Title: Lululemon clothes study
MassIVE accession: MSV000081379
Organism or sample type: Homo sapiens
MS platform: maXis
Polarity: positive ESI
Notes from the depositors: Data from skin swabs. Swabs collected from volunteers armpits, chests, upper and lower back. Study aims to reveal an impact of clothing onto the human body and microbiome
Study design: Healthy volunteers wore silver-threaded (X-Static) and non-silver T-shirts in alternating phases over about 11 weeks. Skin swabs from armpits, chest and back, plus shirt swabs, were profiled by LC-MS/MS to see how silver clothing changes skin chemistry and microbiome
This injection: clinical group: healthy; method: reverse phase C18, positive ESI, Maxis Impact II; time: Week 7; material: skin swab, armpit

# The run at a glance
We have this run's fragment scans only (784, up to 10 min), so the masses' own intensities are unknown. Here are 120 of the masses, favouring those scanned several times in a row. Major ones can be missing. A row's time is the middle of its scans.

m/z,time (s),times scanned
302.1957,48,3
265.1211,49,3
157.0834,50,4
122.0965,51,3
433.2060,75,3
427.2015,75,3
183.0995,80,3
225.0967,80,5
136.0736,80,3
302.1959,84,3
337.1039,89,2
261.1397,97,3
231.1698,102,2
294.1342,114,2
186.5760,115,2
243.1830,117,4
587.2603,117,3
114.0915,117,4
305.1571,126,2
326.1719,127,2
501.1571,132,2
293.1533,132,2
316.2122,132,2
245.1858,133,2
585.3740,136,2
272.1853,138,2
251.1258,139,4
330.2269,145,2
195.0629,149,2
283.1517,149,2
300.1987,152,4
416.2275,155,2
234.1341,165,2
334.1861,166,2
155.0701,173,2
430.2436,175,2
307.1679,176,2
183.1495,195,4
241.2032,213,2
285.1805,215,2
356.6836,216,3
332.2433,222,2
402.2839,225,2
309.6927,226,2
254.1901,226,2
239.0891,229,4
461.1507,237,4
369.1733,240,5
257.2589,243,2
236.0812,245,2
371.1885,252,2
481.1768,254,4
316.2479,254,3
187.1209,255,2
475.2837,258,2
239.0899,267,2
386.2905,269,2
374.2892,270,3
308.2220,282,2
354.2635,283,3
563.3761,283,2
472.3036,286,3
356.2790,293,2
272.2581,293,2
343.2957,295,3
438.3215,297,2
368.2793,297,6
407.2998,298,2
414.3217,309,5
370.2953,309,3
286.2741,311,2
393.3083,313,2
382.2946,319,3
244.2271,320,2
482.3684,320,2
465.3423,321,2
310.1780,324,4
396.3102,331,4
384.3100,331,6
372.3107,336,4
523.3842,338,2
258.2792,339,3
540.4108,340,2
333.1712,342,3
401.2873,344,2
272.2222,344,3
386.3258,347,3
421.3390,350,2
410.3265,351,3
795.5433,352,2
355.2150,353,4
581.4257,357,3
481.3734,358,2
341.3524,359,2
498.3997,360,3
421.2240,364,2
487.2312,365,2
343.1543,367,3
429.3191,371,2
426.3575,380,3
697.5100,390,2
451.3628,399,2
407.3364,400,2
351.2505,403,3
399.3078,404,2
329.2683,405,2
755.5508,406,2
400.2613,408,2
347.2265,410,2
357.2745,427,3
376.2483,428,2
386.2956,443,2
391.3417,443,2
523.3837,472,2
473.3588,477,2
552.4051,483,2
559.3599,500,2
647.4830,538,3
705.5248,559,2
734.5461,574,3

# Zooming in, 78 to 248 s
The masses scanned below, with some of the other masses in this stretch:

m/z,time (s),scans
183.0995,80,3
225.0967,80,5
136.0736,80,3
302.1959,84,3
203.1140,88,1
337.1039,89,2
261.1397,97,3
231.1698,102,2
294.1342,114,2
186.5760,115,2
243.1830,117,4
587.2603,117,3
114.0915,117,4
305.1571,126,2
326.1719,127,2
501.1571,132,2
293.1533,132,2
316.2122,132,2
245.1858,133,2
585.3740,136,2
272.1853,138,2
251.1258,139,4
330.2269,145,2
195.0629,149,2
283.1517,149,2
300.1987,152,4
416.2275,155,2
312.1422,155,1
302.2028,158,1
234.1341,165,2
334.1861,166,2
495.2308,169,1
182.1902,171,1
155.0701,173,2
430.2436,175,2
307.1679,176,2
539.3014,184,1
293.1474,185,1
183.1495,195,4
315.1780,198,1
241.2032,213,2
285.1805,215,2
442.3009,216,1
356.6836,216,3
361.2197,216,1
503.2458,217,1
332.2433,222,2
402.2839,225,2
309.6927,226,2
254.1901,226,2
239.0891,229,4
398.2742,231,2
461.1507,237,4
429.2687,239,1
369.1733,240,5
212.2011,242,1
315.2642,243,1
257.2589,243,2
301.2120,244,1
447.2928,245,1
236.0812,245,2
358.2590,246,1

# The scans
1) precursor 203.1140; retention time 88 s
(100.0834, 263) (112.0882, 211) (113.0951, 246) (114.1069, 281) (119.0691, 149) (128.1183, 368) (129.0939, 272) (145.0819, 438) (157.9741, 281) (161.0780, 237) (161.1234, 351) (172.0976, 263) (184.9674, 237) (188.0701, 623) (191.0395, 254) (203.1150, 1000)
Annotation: Ion formula C7H15N4O3+; adduct and structure open. A better scan would help confirm this.

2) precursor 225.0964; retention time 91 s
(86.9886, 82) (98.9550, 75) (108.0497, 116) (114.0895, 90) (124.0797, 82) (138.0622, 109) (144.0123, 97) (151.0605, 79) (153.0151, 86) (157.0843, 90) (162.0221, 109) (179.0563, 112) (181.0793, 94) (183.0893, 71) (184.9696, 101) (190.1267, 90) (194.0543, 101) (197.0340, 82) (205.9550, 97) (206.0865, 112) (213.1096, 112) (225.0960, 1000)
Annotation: Ion formula C7H14N4NaO3+; adduct and structure open. Another ion of the same compound would help confirm this.

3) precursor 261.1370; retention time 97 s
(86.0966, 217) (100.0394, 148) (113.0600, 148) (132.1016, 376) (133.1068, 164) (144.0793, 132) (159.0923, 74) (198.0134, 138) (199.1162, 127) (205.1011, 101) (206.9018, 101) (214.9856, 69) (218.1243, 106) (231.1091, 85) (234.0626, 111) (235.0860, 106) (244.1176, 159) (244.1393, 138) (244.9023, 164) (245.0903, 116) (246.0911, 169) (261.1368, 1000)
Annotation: By mass alone: 86.0966 C5H12N+.

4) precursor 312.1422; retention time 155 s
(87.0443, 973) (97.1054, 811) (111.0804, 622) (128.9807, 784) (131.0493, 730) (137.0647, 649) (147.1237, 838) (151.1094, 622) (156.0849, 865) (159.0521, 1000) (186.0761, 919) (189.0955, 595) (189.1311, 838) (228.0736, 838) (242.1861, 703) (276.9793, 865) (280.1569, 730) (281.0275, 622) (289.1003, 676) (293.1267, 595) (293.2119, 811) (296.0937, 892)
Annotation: By mass alone: 147.1237 C5H15N4O+, 87.0443 C4H7O2+.

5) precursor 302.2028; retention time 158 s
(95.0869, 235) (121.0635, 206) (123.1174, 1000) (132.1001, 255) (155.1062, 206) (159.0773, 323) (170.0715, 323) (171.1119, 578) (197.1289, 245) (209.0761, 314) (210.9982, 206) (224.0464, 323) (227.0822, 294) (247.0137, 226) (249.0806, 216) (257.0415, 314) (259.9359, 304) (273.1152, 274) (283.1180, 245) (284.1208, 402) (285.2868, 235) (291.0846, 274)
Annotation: By mass alone: 123.1174 C9H15+, 95.0869 C7H11+.

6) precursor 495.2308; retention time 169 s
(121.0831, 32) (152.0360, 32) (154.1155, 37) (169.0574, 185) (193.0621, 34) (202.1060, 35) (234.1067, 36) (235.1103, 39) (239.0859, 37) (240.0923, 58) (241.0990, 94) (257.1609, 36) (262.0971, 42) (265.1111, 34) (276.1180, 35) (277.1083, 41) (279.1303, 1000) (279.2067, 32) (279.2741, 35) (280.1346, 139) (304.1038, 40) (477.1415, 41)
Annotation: Tentative formulas, best first: C28H35N2O4S+, score 0.10.

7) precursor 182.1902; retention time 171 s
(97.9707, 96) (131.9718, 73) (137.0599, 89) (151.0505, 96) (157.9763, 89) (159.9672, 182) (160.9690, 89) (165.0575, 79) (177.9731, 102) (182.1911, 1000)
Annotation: Ion formula probably C12H24N+. A better scan would help confirm this.

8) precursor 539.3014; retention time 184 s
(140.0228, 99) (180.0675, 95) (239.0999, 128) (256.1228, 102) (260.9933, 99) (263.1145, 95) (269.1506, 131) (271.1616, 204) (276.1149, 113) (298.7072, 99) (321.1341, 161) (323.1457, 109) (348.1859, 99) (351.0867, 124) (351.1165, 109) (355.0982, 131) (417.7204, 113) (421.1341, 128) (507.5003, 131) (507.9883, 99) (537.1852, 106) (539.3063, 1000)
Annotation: Ion formula C23H48NaO12+; adduct and structure open. Another ion of the same compound would help confirm this.

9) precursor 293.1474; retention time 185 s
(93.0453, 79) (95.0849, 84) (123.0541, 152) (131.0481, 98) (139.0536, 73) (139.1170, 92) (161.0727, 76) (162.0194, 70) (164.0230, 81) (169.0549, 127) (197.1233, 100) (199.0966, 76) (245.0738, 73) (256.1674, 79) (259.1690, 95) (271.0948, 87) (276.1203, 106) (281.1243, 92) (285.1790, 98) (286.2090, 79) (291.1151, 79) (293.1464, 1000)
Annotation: Ion formula C13H22N2NaO4+; adduct and structure open. Another ion of the same compound would help confirm this.

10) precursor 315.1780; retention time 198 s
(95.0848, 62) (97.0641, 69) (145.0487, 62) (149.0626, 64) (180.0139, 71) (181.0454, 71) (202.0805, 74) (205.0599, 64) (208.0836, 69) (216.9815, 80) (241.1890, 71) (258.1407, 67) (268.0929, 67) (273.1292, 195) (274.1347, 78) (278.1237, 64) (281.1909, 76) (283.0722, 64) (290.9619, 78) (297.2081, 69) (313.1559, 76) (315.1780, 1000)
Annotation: Losses from the precursor: H2S to 281.1909, C3H6 to 273.1292.

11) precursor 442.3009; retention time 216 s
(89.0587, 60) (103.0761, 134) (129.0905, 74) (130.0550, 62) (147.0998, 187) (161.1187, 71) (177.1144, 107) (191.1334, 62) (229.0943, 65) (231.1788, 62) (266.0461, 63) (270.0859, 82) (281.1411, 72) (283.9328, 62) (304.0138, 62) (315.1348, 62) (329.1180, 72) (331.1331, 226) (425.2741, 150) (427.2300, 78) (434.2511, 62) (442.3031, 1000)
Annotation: Losses from the precursor: NH3 to 425.2741. By mass alone: 89.0587 C4H9O2+.

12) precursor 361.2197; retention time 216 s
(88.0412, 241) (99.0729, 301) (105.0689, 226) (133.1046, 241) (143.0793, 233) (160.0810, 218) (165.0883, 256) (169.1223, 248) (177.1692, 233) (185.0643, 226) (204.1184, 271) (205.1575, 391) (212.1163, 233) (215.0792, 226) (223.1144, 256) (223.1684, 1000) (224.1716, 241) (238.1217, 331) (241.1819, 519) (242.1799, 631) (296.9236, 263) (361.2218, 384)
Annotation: By mass alone: 88.0412 C3H6NO2+.

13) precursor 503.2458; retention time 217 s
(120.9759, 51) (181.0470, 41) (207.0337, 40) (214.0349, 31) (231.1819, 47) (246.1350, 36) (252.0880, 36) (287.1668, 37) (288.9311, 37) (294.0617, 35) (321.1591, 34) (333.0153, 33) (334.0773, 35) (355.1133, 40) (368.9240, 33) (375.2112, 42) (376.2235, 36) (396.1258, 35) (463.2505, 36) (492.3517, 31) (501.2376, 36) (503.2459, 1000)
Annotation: Ion formula C22H40NaO11+; adduct and structure open. Another ion of the same compound would help confirm this.

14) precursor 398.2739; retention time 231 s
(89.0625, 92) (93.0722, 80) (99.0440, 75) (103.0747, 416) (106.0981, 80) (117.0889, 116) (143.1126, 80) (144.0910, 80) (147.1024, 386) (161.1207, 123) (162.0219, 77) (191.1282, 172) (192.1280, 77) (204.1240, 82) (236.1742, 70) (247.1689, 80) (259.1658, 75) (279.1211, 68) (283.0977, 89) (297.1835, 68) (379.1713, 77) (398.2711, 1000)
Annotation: By mass alone: 106.0981 C3H12N3O+.

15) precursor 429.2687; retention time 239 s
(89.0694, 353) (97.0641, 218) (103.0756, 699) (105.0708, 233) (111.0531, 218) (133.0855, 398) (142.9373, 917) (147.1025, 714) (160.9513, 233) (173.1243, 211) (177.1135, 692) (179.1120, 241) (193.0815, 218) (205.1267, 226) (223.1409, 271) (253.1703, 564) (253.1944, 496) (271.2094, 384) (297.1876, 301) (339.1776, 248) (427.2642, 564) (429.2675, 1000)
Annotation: Ion formula probably C19H41O10+. A better scan would help confirm this. Much of the strong signal is not assigned to this ion.

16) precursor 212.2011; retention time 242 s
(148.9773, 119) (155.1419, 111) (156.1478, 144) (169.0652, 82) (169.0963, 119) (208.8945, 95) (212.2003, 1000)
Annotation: Ion formula probably C13H26NO+. A better scan would help confirm this.

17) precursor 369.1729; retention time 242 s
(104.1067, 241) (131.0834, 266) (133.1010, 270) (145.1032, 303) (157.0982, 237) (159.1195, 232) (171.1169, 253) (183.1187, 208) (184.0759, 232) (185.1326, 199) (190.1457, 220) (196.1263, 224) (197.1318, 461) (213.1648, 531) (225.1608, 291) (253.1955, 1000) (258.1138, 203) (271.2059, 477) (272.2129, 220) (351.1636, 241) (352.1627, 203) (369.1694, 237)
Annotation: Ion formula C19H29O5S+; adduct and structure open.

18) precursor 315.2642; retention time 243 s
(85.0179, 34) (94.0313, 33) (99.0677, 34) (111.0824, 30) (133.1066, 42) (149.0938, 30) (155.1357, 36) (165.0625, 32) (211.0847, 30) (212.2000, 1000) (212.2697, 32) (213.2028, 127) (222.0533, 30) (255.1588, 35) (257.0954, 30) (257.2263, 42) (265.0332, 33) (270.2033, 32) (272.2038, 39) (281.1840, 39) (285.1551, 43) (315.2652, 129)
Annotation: Ion formula C17H35N2O3+; adduct and structure open. A better scan would help confirm this.
Ranked candidates for C17H34N2O3 [M+H]+: 2-[3-(decanoylamino)propyl-dimethylazaniumyl]acetate, CCCCCCCCCC(=O)NCCC[N+](C)(C)CC(=O)[O-]: 48%; something else: 52%
Peak assignments: m/z 315.2652 C17H35N2O3+ (precursor); m/z 212.2000 C13H26NO+

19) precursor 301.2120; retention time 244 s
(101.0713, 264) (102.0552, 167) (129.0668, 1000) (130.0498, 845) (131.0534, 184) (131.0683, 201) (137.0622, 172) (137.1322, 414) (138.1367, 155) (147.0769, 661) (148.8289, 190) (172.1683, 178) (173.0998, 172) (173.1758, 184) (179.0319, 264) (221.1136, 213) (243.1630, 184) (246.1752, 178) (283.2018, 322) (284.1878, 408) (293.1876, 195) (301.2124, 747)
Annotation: Likely Gln-C10:0, CCCCCCCCCC(=O)NC(CCC(N)=O)C(=O)O or a close isomer (C15H28N2O4, [M+H]+). Likely class: Carboxylic acids and derivatives.
Ranked candidates for C15H28N2O4 [M+H]+: Gln-C10:0, CCCCCCCCCC(=O)NC(CCC(N)=O)C(=O)O: 31%; something else: 69%
Peak assignments: m/z 301.2124 C15H29N2O4+ (precursor); m/z 284.1878 C15H26NO4+ (loss of NH3); m/z 283.2018 C15H27N2O3+ (loss of H2O); m/z 172.1683 C10H22NO+; m/z 147.0769 C5H11N2O3+; m/z 137.1322 C10H17+; m/z 130.0498 C5H8NO3+; m/z 129.0668 C5H9N2O2+; m/z 102.0552 C4H8NO2+; m/z 101.0713 C4H9N2O+

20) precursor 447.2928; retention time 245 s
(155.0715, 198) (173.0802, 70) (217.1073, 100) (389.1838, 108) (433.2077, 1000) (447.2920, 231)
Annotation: Ion formula probably C21H44NaO8+. Another ion of the same compound would help confirm this. Much of the strong signal is not assigned to this ion.

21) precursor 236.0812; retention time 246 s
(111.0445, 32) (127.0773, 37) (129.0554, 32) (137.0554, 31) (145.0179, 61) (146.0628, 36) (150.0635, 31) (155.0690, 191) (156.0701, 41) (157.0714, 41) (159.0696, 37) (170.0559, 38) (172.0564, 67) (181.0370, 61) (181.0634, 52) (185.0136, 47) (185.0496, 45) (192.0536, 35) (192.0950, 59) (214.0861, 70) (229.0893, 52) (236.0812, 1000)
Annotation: Losses from the precursor: C3H9NO2 to 145.0179. By mass alone: 127.0773 C7H11O2+.

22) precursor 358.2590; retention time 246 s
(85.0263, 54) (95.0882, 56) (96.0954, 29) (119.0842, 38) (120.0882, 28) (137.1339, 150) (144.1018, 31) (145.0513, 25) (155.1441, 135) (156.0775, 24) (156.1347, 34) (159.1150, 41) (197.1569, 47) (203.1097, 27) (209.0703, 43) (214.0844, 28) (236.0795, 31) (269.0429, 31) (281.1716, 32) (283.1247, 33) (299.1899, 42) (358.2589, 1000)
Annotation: Ion formula C19H36NO5+; adduct and structure open. A better scan would help confirm this.

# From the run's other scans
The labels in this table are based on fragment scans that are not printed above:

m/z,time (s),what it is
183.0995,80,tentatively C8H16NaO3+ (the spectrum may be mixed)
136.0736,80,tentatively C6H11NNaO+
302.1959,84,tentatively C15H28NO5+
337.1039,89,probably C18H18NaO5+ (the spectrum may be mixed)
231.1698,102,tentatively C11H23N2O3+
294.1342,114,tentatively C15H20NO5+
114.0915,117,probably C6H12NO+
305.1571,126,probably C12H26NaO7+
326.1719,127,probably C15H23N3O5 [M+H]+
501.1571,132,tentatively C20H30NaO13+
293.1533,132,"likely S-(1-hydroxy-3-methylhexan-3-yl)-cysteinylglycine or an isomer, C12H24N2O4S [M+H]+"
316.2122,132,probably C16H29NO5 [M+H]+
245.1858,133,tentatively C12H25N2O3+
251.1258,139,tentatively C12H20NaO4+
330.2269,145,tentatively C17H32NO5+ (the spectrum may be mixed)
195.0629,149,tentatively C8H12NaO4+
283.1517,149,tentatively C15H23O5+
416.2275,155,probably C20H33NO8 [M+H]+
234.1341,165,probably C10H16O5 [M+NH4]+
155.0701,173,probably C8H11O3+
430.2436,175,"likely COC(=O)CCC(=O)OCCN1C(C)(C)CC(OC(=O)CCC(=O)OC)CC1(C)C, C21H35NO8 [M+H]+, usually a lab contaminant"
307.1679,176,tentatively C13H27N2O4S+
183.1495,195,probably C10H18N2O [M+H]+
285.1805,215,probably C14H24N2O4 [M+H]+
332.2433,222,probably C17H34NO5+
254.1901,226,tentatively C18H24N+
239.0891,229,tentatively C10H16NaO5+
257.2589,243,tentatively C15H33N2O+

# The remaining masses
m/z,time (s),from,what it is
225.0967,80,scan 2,probably C7H14N4NaO3+
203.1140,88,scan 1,probably C7H15N4O3+
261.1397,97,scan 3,no label
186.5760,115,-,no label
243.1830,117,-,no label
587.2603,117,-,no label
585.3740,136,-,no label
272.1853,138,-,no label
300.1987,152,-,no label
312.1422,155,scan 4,no label
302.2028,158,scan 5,no label
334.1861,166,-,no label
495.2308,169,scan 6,no label
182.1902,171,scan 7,tentatively C12H24N+
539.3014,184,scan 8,probably C23H48NaO12+
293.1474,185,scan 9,probably C13H22N2NaO4+
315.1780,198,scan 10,no label
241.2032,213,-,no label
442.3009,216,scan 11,no label
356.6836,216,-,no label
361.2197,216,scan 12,no label
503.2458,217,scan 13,probably C22H40NaO11+
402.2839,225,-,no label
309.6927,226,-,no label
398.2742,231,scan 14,no label
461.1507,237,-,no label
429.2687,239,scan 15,tentatively C19H41O10+ (the spectrum may be mixed)
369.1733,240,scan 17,probably C19H29O5S+
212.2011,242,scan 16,tentatively C13H26NO+
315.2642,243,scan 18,probably C17H35N2O3+
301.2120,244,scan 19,"likely Gln-C10:0 or an isomer, C15H28N2O4 [M+H]+"
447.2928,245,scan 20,tentatively C21H44NaO8+ (the spectrum may be mixed)
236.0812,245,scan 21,no label
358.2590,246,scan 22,probably C19H36NO5+